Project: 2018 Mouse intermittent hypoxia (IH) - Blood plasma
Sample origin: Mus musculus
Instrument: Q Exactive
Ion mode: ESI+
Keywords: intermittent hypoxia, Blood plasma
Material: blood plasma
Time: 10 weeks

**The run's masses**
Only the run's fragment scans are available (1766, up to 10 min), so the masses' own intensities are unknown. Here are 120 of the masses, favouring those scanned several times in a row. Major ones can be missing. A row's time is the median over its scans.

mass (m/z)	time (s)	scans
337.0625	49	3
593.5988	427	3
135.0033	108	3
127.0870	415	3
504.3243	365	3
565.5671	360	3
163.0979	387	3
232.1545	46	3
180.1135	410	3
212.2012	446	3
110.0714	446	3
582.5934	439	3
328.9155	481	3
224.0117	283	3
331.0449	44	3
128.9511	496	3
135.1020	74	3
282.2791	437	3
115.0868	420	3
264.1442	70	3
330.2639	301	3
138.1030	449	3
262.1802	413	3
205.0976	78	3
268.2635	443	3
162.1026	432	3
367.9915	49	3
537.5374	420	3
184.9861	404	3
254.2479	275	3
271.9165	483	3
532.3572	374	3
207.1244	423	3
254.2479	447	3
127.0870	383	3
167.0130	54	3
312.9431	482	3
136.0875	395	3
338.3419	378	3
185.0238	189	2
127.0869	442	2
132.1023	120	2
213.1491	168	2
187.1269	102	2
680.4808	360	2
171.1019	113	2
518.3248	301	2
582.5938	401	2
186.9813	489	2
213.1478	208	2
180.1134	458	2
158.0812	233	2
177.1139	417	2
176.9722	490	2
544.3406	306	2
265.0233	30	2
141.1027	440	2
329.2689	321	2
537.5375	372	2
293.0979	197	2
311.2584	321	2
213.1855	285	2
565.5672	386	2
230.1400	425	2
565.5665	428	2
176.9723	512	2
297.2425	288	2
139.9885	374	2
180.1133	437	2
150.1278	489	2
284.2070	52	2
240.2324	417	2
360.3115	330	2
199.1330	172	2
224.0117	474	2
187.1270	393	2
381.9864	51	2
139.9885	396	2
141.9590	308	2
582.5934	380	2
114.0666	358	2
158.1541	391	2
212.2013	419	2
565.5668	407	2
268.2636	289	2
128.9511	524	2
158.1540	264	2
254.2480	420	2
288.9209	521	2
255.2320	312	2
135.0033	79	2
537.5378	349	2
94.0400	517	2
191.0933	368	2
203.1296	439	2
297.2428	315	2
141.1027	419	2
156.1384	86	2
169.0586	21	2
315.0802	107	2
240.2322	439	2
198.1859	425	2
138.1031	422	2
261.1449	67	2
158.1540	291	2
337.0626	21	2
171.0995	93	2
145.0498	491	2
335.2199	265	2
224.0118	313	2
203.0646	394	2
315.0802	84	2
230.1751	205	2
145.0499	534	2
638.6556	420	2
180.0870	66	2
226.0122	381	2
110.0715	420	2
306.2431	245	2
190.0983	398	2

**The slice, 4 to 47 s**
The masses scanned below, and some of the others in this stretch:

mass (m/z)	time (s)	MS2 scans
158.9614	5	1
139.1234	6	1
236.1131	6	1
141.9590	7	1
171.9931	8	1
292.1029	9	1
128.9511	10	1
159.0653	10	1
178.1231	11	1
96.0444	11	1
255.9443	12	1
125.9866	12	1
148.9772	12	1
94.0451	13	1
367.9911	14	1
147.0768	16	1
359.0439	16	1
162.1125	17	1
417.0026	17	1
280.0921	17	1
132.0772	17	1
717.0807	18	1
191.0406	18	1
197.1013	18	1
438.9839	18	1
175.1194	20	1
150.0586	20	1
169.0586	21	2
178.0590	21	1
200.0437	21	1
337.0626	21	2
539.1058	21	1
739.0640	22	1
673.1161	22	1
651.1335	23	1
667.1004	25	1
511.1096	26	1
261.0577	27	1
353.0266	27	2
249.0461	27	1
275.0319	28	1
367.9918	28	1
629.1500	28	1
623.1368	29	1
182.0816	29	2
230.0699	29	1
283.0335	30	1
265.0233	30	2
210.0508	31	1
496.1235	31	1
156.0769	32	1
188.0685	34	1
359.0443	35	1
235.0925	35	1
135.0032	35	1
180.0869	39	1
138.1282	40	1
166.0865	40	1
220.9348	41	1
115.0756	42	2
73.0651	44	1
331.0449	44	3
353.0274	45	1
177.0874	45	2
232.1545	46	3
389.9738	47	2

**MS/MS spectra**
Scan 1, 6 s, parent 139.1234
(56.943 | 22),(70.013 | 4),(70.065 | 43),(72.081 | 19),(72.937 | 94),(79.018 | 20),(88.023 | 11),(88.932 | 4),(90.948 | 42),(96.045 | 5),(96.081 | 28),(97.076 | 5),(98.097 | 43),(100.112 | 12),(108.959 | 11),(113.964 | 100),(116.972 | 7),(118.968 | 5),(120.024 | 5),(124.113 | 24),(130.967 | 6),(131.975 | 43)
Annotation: Best ion formula, uncertain: C8H15N2+. This spectrum alone may not be enough to confirm it. Much of the strong signal is not assigned to this ion.

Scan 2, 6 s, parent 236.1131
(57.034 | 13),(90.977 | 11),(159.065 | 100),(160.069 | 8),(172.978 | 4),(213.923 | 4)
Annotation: Likely triacetin, CC(=O)OCC(COC(C)=O)OC(C)=O or a close isomer (C9H14O6, [M+NH4]+).
Fragment ions: 159.065 C7H11O4+ (loss of C2H7NO2) | 57.034 C3H5O+
Ranked candidates for C9H14O6 [M+NH4]+: triacetin, CC(=O)OCC(COC(C)=O)OC(C)=O 45% | not listed 55%

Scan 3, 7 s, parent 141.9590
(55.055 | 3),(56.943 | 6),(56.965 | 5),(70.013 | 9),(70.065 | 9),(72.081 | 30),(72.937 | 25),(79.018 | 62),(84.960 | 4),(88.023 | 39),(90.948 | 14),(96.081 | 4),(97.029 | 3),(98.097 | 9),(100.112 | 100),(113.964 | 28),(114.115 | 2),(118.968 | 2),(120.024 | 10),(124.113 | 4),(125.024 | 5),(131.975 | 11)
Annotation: Neutral losses: CO to 113.964. Formula: undetermined. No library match.

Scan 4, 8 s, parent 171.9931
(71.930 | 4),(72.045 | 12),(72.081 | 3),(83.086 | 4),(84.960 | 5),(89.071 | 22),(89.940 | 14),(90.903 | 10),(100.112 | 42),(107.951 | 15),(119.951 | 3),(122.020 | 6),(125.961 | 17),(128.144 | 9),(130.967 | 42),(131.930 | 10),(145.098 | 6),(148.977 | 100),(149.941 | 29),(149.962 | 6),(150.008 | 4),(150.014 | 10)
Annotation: Likely inorganic or metal-containing ion.

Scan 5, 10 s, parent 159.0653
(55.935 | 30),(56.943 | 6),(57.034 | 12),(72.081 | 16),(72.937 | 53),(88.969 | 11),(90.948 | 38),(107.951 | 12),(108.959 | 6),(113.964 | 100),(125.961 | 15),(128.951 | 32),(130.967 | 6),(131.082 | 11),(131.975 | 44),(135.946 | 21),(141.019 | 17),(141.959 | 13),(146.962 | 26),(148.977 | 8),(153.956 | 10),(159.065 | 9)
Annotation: Best ion formula, uncertain: C7H11O4+. This spectrum alone may not be enough to confirm it. Much of the strong signal is not assigned to this ion.

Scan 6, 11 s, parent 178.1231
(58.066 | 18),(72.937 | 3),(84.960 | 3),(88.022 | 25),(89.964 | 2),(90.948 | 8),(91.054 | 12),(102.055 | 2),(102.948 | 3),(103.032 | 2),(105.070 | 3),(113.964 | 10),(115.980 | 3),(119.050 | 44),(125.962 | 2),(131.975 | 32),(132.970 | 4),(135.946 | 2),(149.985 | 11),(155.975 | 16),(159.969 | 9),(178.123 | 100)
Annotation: Composition C11H16NO+; not identified further.

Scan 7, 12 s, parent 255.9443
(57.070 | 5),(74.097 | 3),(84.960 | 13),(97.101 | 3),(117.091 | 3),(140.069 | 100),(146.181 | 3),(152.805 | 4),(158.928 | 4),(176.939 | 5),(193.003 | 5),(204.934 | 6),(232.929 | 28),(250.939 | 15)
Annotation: Likely inorganic or metal-containing ion.

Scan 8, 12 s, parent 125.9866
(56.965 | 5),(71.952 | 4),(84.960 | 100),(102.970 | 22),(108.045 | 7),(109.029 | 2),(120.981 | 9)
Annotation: Probably not a sample metabolite as such: calcium adduct ion, CaC3H4NO2+.

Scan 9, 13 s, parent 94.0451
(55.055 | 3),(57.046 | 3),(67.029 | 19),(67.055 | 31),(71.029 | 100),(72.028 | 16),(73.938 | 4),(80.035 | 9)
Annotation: Formula: undetermined. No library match.

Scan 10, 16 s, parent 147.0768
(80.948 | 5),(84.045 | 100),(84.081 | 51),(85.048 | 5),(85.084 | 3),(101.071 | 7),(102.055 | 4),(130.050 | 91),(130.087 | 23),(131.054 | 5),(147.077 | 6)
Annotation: C5H10N2O3, seen as [M+H]+. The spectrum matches Glutamine, N=C(O)CCC(N)C(=O)O (MSI level 2). Compound class: Organic acids and derivatives / Carboxylic acids and derivatives.
Fragment ions: 147.077 C5H11N2O3+ (precursor) | 130.050 C5H8NO3+ (loss of NH3) | 102.055 C4H8NO2+ (loss of CH3NO) | 101.071 C4H9N2O+ (loss of CH2O2) | 84.045 C4H6NO+ (loss of CH5NO2)

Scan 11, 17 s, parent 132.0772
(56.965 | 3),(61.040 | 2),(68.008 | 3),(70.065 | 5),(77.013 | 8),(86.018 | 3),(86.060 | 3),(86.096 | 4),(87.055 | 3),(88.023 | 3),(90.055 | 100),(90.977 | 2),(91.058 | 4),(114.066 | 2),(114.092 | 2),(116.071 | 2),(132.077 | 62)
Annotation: Likely Creatine, CN(CC(=O)O)C(=N)N (C4H9N3O2, [M+H]+). Likely class: Carboxylic acids and derivatives.
Fragment ions: 132.077 C4H10N3O2+ (precursor) | 90.055 C3H8NO2+ (loss of CH2N2)
Ranked candidates for C4H9N3O2 [M+H]+: Creatine, CN(CC(=O)O)C(=N)N 87% | not listed 13%

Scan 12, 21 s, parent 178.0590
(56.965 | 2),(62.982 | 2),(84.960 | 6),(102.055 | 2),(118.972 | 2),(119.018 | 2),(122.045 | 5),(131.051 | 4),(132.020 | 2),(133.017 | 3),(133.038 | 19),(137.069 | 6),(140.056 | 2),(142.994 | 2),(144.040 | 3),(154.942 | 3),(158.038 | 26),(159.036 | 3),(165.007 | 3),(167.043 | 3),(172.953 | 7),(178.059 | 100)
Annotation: Composition C6H9N3NaO2+; not identified further.

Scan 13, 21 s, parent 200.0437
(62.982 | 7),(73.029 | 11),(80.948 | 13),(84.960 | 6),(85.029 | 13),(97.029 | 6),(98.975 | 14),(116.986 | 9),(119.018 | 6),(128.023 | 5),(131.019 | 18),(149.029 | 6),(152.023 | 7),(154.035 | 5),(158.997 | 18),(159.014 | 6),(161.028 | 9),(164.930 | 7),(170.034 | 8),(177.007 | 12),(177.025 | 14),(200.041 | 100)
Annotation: Neutral losses: CH2O to 170.034. Fragments with one fitting formula: 97.029 C5H5O2+. Formula: undetermined. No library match.

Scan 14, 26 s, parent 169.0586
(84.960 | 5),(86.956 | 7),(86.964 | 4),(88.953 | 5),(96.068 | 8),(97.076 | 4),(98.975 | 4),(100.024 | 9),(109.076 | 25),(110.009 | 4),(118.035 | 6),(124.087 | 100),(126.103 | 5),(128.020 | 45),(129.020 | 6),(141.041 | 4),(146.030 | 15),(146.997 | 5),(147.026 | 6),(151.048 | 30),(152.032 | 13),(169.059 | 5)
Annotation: Elutes with scan 10, and together they fit one molecule, C5H10N2O3, as [M+H]+ there and [M+Na]+ here. So this ion is probably C5H10N2NaO3+.

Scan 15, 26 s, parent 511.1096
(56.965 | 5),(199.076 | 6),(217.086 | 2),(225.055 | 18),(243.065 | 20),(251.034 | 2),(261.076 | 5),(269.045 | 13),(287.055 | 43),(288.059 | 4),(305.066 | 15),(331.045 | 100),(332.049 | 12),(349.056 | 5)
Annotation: Neutral losses: C6H12O6 to 331.045. Tentative formulas, best first: C23H19N4O10+ 0.10. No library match.

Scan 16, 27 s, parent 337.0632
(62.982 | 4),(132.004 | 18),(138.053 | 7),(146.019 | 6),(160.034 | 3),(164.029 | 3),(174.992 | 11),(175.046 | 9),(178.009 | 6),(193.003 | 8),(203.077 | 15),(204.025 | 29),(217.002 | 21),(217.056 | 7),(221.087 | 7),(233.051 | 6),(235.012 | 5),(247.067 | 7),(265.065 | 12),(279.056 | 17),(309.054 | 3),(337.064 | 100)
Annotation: Formula: undetermined. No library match.

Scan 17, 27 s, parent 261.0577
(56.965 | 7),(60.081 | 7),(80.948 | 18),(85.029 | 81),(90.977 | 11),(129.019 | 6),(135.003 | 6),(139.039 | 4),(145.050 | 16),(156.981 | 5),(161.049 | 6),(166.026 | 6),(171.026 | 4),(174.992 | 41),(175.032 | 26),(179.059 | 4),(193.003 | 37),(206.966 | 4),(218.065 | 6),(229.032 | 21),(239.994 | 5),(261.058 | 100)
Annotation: Best ion formula, uncertain: C8H14NaO8+. A better scan would help confirm this.

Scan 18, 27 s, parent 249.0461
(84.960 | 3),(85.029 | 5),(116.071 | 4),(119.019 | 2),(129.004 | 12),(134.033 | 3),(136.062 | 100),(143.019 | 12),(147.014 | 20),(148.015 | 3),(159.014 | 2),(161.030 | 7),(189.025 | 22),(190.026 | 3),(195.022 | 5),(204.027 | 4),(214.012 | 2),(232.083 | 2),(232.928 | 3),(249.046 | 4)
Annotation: Neutral losses: C2H4O2 to 189.025. Formula: undetermined. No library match.

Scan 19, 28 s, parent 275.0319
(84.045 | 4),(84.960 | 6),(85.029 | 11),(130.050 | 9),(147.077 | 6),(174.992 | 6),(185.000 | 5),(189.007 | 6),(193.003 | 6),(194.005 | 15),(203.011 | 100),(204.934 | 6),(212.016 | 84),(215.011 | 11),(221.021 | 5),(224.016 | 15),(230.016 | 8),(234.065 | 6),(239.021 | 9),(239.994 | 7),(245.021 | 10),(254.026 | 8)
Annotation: Neutral losses: C2H4O2 to 215.011. Fragments with one fitting formula: 130.050 C5H8NO3+, 85.029 C4H5O2+. Formula: undetermined. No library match.

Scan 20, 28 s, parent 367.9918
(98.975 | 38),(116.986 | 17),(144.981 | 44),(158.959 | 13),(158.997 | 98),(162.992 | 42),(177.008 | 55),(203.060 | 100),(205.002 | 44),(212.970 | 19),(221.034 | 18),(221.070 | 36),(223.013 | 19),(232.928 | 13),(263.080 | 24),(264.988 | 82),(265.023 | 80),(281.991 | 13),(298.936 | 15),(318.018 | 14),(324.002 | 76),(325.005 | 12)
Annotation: Probably not a sample metabolite as such: iron adduct ion, FeC9H14NO11+. A better scan would help confirm this.

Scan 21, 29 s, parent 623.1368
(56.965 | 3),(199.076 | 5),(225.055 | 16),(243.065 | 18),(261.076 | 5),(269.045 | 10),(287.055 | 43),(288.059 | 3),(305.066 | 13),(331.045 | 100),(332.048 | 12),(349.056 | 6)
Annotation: Tentative formulas, best first: C29H28NaO14+ 0.32. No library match.

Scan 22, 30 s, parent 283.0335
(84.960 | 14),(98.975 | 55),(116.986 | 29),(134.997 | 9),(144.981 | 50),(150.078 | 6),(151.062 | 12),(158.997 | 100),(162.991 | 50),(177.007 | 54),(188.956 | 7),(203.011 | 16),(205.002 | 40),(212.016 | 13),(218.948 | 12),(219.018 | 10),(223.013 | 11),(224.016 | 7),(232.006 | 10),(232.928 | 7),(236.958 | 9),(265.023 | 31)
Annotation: Likely metal adduct ion.

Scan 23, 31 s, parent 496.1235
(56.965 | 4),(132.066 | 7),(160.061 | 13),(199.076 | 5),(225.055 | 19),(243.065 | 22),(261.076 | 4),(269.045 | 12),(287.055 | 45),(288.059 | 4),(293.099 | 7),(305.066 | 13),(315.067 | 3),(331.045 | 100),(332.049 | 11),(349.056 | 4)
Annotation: Fragments with one fitting formula: 132.066 C5H10NO3+. Tentative formulas, best first: C17H26N3O12S+ 0.30. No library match.

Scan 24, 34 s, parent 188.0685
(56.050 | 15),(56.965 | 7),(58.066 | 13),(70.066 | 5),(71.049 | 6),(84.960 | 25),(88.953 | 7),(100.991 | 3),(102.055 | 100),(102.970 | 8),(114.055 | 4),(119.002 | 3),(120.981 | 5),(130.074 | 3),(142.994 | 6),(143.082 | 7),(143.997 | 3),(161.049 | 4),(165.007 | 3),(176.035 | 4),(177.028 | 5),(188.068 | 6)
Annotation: Tentatively Phenylalanine, NC(Cc1ccccc1)C(=O)O (C9H11NO2, [M+Na]+). Another ion of the same compound would help confirm this.
Fragment ions: 188.068 C9H11NNaO2+ (precursor) | 102.055 C4H8NO2+ (loss of C5H3Na) | 71.049 C4H7O+ | 70.066 C4H8N+ | 58.066 C3H8N+ | 56.050 C3H6N+

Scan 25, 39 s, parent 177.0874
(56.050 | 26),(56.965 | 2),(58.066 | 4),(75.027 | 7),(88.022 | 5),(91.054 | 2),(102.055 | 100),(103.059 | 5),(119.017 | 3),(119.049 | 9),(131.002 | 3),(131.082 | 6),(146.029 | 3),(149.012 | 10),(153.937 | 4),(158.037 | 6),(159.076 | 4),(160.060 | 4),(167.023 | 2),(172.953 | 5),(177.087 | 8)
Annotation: Tentatively Ethylenediaminediacetic acid, O=C(O)CNCCNCC(=O)O (C6H12N2O4, [M+H]+). Likely class: Carboxylic acids and derivatives. A better scan would help confirm this.
Fragment ions: 177.087 C6H13N2O4+ (precursor) | 131.082 C5H11N2O2+ (loss of CH2O2) | 102.055 C4H8NO2+ (loss of C2H5NO2) | 56.050 C3H6N+
Ranked candidates for C6H12N2O4 [M+H]+: Ethylenediaminediacetic acid, O=C(O)CNCCNCC(=O)O 55% | 2-[2-aminoethyl(carboxymethyl)amino]acetic acid, NCCN(CC(=O)O)CC(=O)O 10% | not listed 35%

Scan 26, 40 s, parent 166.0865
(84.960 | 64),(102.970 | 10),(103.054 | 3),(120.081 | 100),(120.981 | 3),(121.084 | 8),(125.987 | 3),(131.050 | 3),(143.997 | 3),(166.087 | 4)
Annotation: Likely Phenylalanine, NC(Cc1ccccc1)C(=O)O (C9H11NO2, [M+H]+).
Fragment ions: 166.087 C9H12NO2+ (precursor) | 120.081 C8H10N+ phenylalanine immonium
Ranked candidates for C9H11NO2 [M+H]+: Phenylalanine, NC(Cc1ccccc1)C(=O)O 84% | not listed 16%

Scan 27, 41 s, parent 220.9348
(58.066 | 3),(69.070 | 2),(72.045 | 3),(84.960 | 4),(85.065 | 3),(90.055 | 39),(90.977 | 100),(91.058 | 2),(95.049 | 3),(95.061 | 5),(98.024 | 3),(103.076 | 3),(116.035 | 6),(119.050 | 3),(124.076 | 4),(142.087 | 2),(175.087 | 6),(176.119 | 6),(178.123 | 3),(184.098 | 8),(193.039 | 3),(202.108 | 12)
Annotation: Likely inorganic or metal-containing ion. A better scan would help confirm this.

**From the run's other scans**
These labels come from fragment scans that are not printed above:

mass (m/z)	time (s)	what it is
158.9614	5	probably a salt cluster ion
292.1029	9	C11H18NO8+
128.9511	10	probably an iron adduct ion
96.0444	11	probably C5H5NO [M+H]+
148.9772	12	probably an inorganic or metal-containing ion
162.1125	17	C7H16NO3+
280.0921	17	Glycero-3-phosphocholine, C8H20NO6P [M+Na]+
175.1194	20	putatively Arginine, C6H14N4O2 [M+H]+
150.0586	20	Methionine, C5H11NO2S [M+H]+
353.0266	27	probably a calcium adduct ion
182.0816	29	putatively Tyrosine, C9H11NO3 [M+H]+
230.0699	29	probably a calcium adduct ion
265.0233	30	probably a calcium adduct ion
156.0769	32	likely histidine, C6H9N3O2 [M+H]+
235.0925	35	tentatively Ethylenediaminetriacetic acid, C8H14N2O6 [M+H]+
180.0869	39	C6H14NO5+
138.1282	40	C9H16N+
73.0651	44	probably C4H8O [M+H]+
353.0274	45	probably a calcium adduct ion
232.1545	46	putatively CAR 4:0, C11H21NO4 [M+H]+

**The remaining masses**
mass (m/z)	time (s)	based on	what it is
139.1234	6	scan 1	tentatively C8H15N2+ (the spectrum may be mixed)
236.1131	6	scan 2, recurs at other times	likely triacetin or an isomer, C9H14O6 [M+NH4]+ (perhaps background, or a peak's tail)
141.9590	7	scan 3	unknown
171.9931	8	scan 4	probably an inorganic or metal-containing ion
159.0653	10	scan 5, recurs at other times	tentatively C7H11O4+ (the spectrum may be mixed) (perhaps background, or a peak's tail)
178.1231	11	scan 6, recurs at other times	probably C11H16NO+ (perhaps background, or a peak's tail)
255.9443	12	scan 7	probably an inorganic or metal-containing ion
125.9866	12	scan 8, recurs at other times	probably a calcium adduct ion (perhaps background, or a peak's tail)
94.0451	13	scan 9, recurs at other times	unknown (perhaps background, or a peak's tail)
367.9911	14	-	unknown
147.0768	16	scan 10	putatively Glutamine, C5H10N2O3 [M+H]+
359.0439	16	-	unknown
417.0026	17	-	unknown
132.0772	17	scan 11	likely Creatine, C4H9N3O2 [M+H]+
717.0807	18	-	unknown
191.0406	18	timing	probably [M+2Na-H]+ of the molecule that gives 147.0768 (putatively Glutamine)
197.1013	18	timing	probably [M+Na]+ of the molecule that gives 175.1194 (putatively Arginine)
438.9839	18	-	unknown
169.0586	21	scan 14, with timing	probably [M+Na]+ of the molecule that gives 147.0768 (putatively Glutamine)
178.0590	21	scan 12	probably C6H9N3NaO2+
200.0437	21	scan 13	unknown
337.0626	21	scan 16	unknown
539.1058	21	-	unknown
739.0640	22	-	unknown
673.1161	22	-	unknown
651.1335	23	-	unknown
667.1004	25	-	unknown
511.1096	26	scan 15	unknown
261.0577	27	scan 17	tentatively C8H14NaO8+
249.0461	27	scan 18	unknown
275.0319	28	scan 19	unknown
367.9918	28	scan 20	probably an iron adduct ion
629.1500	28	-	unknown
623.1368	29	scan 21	unknown
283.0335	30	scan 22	probably a metal adduct ion
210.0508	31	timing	probably [M+2Na-H]+ of the molecule that gives 188.0685 (tentatively Phenylalanine)
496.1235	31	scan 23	unknown
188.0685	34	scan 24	tentatively Phenylalanine, C9H11NO2 [M+Na]+
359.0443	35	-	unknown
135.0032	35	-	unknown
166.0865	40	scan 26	likely Phenylalanine, C9H11NO2 [M+H]+
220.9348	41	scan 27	probably an inorganic or metal-containing ion
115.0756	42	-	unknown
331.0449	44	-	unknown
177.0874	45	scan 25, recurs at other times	tentatively Ethylenediaminediacetic acid, C6H12N2O4 [M+H]+ (perhaps background, or a peak's tail)
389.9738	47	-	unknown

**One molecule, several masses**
- At 16 s, 3 masses probably come from one molecule, putatively Glutamine (C5H10N2O3): 147.0768 [M+H]+, 169.0586 [M+Na]+ and 191.0406 [M+2Na-H]+.
- At 20 s, 2 masses probably come from one molecule, putatively Arginine (C6H14N4O2): 175.1194 [M+H]+ and 197.1013 [M+Na]+.
- At 34 s, 2 masses probably come from one molecule, tentatively Phenylalanine (C9H11NO2): 188.0685 [M+Na]+ and 210.0508 [M+2Na-H]+.